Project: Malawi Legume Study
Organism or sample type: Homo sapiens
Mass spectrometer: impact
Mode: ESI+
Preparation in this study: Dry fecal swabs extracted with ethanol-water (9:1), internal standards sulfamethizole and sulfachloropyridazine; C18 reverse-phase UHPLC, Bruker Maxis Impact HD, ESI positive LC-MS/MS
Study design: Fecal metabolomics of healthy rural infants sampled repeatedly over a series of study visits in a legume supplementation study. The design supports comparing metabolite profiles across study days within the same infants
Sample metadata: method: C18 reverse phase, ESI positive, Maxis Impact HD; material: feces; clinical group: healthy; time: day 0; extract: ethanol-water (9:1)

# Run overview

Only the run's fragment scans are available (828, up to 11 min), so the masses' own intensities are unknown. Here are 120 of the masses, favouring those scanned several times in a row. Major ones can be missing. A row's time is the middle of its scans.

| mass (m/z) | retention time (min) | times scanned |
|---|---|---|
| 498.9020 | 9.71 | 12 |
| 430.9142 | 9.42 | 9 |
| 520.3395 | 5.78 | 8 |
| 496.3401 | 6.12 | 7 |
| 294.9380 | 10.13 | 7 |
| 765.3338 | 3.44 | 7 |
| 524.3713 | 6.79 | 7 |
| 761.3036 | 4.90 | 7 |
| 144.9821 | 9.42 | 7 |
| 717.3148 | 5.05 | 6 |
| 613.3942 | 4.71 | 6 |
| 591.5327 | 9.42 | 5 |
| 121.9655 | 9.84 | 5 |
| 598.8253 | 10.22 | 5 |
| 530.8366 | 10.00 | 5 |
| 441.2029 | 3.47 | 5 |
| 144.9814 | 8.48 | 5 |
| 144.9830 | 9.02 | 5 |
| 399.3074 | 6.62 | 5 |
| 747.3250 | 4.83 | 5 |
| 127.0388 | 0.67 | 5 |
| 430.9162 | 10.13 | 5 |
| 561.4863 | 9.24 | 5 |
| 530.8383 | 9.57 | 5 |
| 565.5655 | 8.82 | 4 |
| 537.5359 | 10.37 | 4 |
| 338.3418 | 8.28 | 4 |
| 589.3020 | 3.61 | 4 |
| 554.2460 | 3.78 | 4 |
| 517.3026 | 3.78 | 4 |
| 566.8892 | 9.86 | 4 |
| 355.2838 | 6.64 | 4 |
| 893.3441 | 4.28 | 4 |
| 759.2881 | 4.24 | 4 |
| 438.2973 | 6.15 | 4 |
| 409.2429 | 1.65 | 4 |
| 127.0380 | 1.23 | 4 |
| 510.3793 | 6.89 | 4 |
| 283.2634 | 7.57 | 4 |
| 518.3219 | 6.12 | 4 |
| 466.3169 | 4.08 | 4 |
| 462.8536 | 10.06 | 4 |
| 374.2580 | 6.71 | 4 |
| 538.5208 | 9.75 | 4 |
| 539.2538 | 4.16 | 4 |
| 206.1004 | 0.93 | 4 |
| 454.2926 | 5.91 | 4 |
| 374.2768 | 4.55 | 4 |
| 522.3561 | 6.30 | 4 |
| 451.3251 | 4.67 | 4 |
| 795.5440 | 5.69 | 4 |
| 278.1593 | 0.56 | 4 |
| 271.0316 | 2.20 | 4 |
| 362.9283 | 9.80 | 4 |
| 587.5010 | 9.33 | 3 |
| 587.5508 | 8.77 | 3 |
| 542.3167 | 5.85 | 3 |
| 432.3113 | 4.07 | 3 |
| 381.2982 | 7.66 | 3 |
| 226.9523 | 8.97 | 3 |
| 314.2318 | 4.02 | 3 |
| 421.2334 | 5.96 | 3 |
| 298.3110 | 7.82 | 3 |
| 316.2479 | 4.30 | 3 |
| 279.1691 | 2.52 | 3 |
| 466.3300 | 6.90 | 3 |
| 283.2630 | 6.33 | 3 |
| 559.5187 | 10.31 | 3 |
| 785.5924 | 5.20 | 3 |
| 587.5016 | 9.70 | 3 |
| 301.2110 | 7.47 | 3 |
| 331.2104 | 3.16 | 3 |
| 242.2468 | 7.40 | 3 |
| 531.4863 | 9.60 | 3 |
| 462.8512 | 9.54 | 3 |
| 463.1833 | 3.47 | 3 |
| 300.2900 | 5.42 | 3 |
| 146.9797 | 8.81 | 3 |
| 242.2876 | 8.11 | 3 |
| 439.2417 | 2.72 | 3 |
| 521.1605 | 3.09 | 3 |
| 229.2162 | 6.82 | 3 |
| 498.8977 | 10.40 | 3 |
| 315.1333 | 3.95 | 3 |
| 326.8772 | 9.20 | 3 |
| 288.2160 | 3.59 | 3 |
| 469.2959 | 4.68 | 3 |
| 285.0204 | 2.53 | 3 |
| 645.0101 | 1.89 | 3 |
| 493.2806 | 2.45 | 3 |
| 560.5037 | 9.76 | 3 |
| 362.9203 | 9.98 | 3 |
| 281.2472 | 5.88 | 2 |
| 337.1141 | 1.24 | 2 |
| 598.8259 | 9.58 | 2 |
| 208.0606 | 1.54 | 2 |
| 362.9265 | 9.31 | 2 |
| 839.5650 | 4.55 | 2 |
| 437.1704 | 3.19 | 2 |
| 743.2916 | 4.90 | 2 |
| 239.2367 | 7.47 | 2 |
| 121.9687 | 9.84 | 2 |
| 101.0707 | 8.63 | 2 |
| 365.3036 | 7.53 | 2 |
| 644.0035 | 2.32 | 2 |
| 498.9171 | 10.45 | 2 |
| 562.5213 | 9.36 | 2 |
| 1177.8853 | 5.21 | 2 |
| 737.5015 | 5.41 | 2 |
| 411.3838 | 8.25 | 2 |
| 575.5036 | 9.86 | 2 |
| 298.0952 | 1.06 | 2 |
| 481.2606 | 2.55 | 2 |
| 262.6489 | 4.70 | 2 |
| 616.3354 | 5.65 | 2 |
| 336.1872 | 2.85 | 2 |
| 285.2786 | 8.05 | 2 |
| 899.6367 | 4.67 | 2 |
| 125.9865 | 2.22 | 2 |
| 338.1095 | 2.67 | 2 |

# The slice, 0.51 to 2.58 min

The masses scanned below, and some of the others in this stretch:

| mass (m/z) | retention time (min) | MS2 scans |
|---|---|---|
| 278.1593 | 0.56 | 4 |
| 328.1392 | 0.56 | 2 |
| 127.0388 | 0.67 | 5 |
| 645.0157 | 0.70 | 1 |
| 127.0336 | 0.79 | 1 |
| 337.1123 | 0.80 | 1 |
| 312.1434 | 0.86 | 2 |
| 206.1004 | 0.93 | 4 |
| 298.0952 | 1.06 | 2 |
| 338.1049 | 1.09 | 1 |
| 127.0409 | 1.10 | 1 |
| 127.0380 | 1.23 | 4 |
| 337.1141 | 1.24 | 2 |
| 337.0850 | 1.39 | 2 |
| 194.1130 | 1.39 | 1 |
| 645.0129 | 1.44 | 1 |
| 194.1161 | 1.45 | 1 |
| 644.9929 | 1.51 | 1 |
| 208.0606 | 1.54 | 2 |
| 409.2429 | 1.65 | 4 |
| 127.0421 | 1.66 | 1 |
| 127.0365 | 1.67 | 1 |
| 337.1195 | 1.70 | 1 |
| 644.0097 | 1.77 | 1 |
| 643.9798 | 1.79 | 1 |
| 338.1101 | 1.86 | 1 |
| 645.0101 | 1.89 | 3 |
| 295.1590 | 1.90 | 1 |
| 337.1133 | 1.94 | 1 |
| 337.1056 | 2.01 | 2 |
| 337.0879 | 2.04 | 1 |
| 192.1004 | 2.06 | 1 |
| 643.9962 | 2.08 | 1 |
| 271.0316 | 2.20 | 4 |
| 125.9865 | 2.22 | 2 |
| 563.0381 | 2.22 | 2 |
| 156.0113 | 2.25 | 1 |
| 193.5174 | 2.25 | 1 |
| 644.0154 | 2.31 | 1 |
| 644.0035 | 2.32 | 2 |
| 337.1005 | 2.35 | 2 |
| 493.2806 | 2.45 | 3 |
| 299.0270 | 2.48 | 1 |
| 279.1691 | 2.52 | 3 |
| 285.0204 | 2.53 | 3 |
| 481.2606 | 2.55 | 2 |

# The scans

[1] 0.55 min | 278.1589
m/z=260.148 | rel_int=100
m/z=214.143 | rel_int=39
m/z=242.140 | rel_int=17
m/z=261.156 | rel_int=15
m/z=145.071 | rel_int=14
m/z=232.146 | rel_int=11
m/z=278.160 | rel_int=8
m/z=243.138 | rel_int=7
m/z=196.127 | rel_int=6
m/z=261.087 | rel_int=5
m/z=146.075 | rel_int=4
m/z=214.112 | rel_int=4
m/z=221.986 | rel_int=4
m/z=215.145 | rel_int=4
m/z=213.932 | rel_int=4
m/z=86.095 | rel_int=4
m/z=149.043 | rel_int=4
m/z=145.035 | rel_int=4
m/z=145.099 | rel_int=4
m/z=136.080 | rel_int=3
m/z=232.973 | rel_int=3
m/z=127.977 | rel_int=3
C12H24NO6+; most likely C12H23NO6 as [M+H]+. No structure assigned. A better scan would help confirm this.
Peak assignments:
- 214.143 C11H20NO3+
- 260.148 C12H22NO5+
- 278.160 C12H24NO6+ precursor

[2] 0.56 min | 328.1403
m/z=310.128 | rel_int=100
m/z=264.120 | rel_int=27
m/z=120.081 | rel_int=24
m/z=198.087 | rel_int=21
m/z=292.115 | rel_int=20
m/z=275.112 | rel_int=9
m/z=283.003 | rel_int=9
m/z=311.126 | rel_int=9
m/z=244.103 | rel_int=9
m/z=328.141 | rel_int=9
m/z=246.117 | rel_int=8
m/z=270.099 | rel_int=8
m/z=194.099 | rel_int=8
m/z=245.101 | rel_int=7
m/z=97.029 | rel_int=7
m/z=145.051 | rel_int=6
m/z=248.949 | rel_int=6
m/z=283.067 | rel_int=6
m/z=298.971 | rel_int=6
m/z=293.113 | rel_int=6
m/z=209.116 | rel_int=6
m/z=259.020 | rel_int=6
[M+H]+ of C15H21NO7; a weak lead is O=CC(NC(Cc1ccccc1)C(=O)O)C(O)C(O)C(O)CO or something close to it. A better scan would help confirm this.
Chance of each structure for C15H21NO7 [M+H]+:
- O=CC(NC(Cc1ccccc1)C(=O)O)C(O)C(O)C(O)CO (0.37)
- NC(Cc1ccccc1)C(=O)OC(C=O)C(O)C(O)C(O)CO (0.06)
- other (0.57)
Peak assignments:
- 97.029 C5H5O2+
- 120.081 C8H10N+
- 310.128 C15H20NO6+
- 328.141 C15H22NO7+ precursor

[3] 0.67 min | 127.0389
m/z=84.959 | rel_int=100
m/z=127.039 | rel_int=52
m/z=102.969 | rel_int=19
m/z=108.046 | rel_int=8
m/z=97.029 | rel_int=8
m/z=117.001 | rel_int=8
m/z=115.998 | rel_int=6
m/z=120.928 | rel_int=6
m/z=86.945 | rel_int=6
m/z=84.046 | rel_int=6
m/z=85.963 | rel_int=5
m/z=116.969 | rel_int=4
Composition C6H7O3+; not identified further. A better scan would help confirm this. Much of the strong signal is not assigned to this ion.

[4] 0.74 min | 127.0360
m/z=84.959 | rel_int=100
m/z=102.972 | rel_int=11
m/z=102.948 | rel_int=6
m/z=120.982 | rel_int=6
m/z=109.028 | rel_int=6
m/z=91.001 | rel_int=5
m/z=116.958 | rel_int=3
Tentative composition C6H7O3+. Much of the strong signal is not assigned to this ion.

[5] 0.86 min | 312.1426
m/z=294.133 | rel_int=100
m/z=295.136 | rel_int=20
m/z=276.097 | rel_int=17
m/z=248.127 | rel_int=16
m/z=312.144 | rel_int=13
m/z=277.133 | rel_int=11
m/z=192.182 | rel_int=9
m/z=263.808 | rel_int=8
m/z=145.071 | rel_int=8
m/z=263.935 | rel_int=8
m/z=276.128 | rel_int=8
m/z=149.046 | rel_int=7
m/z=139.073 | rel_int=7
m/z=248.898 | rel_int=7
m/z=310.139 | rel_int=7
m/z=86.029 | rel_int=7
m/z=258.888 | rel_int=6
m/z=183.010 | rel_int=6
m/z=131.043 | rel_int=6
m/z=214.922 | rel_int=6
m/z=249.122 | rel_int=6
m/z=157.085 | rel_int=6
C15H22NO6+; most likely C15H21NO6 as [M+H]+. No structure assigned. A better scan would help confirm this.
Chance of each structure for C15H21NO6 [M+H]+:
- CC1OC(O)(CNC(Cc2ccccc2)C(=O)O)C(O)C1O (in silico) (0.10)
- other (0.90)
Peak assignments:
- 157.085 C8H13O3+
- 294.133 C15H20NO5+
- 312.144 C15H22NO6+ precursor

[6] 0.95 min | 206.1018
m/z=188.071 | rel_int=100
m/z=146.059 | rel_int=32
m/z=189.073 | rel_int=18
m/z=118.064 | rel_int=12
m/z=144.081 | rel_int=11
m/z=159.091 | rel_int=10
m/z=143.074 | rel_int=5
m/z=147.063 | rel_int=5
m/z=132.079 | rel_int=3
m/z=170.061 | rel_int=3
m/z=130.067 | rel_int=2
Unassigned.

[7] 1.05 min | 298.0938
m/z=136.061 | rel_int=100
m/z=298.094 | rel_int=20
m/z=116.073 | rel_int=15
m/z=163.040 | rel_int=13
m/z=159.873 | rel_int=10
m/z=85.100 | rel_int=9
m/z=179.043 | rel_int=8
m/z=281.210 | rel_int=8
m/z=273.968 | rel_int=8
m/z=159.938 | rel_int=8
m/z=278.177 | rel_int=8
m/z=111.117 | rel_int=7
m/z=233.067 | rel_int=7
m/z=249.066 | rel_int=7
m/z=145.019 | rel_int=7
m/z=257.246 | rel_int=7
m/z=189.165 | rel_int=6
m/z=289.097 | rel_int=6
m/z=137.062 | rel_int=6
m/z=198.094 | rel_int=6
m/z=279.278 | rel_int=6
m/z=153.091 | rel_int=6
By mass alone: 111.117 C8H15+.

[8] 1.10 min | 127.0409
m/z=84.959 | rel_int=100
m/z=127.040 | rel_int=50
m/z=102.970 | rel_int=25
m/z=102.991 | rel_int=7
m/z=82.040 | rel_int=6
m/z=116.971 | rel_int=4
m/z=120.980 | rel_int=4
Likely inorganic or metal-containing ion.

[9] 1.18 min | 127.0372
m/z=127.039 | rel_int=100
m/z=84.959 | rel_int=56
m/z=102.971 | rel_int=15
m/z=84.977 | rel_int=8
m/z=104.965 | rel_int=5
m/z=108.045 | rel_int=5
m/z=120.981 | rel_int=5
Likely inorganic or metal-containing ion.

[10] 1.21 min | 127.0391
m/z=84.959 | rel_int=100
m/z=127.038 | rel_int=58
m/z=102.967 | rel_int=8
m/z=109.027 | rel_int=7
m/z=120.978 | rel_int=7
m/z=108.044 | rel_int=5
Composition C6H7O3+; not identified further. A better scan would help confirm this. Much of the strong signal is not assigned to this ion.

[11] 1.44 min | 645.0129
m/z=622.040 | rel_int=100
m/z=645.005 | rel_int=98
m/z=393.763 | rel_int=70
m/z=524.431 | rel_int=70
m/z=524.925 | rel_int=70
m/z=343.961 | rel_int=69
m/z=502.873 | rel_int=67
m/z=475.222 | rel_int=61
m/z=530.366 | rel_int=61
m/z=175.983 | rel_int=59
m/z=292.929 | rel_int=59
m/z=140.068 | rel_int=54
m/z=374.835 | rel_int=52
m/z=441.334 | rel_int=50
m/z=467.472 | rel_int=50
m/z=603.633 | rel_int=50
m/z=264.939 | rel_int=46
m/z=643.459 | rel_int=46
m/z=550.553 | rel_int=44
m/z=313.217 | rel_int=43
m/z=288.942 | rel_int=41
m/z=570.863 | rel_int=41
Likely inorganic or metal-containing ion.

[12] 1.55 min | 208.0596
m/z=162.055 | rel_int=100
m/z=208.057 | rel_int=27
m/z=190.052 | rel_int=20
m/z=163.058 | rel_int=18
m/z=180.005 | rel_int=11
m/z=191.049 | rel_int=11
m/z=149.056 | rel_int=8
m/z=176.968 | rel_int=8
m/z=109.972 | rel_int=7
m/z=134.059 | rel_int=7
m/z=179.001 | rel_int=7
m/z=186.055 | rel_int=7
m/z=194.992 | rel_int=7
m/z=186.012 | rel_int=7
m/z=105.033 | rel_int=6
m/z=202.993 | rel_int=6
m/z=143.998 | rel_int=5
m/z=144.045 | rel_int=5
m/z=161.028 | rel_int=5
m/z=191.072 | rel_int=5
Composition C10H10NO4+; not identified further. A better scan would help confirm this.
Peak assignments:
- 105.033 C7H5O+
- 144.045 C9H6NO+
- 162.055 C9H8NO2+

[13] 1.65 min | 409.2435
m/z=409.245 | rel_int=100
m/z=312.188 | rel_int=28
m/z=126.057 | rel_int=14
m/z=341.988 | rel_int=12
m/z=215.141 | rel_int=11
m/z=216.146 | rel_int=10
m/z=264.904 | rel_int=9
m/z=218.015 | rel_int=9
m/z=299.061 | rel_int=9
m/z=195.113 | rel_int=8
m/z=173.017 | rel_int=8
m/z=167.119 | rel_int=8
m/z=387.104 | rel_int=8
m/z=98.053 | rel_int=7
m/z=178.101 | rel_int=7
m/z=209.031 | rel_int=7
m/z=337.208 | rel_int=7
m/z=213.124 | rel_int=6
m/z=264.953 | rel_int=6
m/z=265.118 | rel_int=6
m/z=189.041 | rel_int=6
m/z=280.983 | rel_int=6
Tentative composition C20H33N4O5+. A better scan would help confirm this.

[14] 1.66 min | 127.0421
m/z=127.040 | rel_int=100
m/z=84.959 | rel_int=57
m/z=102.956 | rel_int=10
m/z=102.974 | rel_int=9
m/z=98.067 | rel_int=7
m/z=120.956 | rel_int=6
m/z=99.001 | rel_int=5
Likely inorganic or metal-containing ion. A better scan would help confirm this.

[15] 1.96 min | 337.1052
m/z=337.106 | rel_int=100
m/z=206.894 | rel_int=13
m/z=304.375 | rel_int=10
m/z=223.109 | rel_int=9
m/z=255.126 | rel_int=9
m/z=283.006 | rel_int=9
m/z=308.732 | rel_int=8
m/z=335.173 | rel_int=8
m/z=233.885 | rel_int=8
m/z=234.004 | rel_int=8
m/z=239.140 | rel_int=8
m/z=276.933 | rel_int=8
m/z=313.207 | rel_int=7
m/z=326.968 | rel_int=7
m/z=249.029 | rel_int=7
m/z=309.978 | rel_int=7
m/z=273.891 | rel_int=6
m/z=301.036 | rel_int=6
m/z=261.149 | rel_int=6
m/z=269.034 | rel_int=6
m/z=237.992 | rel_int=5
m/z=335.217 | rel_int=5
Tentative composition C18H18NaO5+. Another ion of the same compound would help confirm this.

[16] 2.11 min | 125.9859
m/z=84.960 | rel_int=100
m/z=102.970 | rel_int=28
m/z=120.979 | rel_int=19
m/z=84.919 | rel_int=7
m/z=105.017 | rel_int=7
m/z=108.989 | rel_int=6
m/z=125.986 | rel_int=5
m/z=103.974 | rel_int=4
Probably not a sample metabolite as such: calcium adduct ion, CaC3H4NO2+.

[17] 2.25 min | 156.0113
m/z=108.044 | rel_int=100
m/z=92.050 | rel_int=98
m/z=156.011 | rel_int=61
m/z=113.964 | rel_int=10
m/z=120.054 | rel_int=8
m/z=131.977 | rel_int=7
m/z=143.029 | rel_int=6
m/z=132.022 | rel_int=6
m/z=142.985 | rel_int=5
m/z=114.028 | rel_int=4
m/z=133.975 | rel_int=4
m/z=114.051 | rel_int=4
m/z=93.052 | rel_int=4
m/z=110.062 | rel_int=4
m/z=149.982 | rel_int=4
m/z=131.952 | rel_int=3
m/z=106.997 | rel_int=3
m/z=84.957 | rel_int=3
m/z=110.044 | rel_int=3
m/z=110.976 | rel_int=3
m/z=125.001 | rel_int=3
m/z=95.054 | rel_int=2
Likely Sulfanilic acid, Nc1ccc(S(=O)(=O)O)cc1 (C6H7NO3S, [M+H-H2O]+). A better scan would help confirm this.
Chance of each structure for C6H7NO3S [M+H-H2O]+:
- Sulfanilic acid, Nc1ccc(S(=O)(=O)O)cc1 (0.72)
- Aniline-2-sulfonic acid, Nc1ccccc1S(=O)(=O)O (0.03)
- other (0.25)
Peak assignments:
- 92.050 C6H6N+ (piece *c1ccc(N)cc1)
- 108.044 C6H6NO+
- 113.964 C3NO2S+
- 156.011 C6H6NO2S+ precursor

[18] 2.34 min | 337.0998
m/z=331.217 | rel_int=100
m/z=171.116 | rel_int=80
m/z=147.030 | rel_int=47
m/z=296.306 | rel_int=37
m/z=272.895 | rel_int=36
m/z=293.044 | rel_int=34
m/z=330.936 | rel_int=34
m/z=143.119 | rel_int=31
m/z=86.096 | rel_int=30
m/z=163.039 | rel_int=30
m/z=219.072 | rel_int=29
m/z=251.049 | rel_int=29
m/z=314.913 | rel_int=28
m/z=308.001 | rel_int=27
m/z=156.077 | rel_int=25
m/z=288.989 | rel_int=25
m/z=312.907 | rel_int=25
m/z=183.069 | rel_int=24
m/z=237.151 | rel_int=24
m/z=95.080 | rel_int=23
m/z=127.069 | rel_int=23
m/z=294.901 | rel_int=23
By mass alone: 171.116 C13H15+, 143.119 C7H15N2O+.

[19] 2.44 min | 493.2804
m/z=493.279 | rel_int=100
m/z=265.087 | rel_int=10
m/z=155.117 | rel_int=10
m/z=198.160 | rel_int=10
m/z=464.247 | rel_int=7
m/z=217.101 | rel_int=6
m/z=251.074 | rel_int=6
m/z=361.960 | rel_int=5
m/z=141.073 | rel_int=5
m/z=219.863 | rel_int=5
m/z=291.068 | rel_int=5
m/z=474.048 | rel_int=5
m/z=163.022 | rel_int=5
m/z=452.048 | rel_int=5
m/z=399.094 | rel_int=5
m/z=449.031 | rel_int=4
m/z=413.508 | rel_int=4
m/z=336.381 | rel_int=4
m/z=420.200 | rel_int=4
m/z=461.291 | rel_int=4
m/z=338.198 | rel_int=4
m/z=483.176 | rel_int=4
Composition C28H37N4O4+; not identified further. A better scan would help confirm this.

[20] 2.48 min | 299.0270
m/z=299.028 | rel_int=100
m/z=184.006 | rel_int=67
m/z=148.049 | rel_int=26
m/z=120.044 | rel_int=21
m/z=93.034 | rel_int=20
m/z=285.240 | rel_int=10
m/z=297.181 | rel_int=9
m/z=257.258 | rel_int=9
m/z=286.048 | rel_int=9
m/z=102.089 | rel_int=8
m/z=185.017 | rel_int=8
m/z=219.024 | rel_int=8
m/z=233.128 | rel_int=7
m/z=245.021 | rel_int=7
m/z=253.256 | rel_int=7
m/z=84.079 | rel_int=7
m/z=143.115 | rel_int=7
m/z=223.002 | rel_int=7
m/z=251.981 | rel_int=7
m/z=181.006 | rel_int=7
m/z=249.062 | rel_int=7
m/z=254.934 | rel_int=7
C10H11N4O3S2+; most likely C10H10N4O3S2 as [M+H]+. No structure assigned.

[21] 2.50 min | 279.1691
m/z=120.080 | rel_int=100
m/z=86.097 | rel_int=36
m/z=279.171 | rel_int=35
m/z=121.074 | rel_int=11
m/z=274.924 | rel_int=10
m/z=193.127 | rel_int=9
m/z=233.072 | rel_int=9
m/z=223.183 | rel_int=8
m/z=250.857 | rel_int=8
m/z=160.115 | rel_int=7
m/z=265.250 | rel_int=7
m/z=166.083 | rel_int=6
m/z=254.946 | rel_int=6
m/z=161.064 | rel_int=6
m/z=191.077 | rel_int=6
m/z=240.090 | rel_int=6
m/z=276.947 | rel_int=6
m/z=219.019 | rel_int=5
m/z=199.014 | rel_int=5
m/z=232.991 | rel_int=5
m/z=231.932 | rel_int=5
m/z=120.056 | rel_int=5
Composition C15H23N2O3+; not identified further. A better scan would help confirm this.

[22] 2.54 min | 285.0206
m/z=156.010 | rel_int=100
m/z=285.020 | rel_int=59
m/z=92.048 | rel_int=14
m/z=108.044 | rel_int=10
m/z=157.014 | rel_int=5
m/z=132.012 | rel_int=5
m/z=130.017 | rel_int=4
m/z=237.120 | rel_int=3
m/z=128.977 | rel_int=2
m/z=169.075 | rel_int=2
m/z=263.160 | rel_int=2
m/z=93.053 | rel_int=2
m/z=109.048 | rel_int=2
Tentatively Sulfachloropyridazine, Nc1ccc(S(=O)(=O)Nc2ccc(Cl)nn2)cc1 (C10H9ClN4O2S, [M+H]+). Class: Benzene and substituted derivatives. A better scan would help confirm this.
Chance of each structure for C10H9ClN4O2S [M+H]+:
- Sulfachloropyridazine, Nc1ccc(S(=O)(=O)Nc2ccc(Cl)nn2)cc1 (0.52)
- Sulfaclozine, Nc1ccc(S(=O)(=O)Nc2cncc(Cl)n2)cc1 (0.34)
- sulfachlorpyrazine, Nc1ccc(S(=O)(=O)Nc2cnc(Cl)cn2)cc1 (0.03)
- other (0.11)
Peak assignments:
- 108.044 C6H6NO+
- 132.012 C4H6NO2S+
- 156.010 C4H4N4OS+•
- 285.020 C10H10ClN4O2S+ precursor

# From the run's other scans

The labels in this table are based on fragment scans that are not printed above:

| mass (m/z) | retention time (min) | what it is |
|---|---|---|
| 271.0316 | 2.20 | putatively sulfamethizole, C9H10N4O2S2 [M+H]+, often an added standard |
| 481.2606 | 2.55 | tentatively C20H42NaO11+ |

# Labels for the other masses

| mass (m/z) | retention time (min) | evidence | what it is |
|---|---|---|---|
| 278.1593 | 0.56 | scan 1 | probably C12H23NO6 [M+H]+ |
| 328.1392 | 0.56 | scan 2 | tentatively O=CC(NC(Cc1ccccc1)C(=O)O)C(O)C(O)C(O)CO or an isomer, C15H21NO7 [M+H]+ |
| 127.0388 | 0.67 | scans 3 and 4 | probably C6H7O3+ (the spectrum may be mixed) |
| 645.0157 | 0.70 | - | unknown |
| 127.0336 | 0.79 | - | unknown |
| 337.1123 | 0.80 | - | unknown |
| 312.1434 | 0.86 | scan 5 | probably C15H21NO6 [M+H]+ |
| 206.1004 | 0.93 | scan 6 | unknown |
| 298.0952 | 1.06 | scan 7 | unknown |
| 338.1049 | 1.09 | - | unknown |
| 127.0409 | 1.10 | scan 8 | probably an inorganic or metal-containing ion |
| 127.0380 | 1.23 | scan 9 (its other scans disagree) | probably an inorganic or metal-containing ion |
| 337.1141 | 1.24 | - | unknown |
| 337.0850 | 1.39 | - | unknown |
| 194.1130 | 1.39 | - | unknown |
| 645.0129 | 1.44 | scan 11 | probably an inorganic or metal-containing ion |
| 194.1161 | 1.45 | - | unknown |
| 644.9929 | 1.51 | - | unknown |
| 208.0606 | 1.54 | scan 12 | probably C10H10NO4+ |
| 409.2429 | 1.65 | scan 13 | tentatively C20H33N4O5+ |
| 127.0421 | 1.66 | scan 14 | probably an inorganic or metal-containing ion |
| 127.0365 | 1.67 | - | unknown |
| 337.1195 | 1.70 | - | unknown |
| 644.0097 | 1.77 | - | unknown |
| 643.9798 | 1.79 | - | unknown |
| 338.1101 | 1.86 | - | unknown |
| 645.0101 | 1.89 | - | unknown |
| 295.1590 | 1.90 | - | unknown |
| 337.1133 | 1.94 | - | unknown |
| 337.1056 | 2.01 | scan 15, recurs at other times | tentatively C18H18NaO5+ (perhaps background, or a peak's tail) |
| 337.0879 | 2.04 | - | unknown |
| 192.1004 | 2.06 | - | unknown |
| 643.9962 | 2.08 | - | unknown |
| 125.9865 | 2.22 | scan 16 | probably a calcium adduct ion |
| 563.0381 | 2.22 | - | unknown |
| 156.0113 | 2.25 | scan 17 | likely Sulfanilic acid, C6H7NO3S [M+H-H2O]+, usually a lab contaminant |
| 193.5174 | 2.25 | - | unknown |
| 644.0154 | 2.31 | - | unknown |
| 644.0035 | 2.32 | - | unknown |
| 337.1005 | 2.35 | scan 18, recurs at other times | unknown (perhaps background, or a peak's tail) |
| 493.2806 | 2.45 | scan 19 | probably C28H37N4O4+ |
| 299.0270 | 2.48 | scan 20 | probably C10H10N4O3S2 [M+H]+ |
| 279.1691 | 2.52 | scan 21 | probably C15H23N2O3+ |
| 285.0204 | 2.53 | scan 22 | tentatively Sulfachloropyridazine, C10H9ClN4O2S [M+H]+, often an added standard |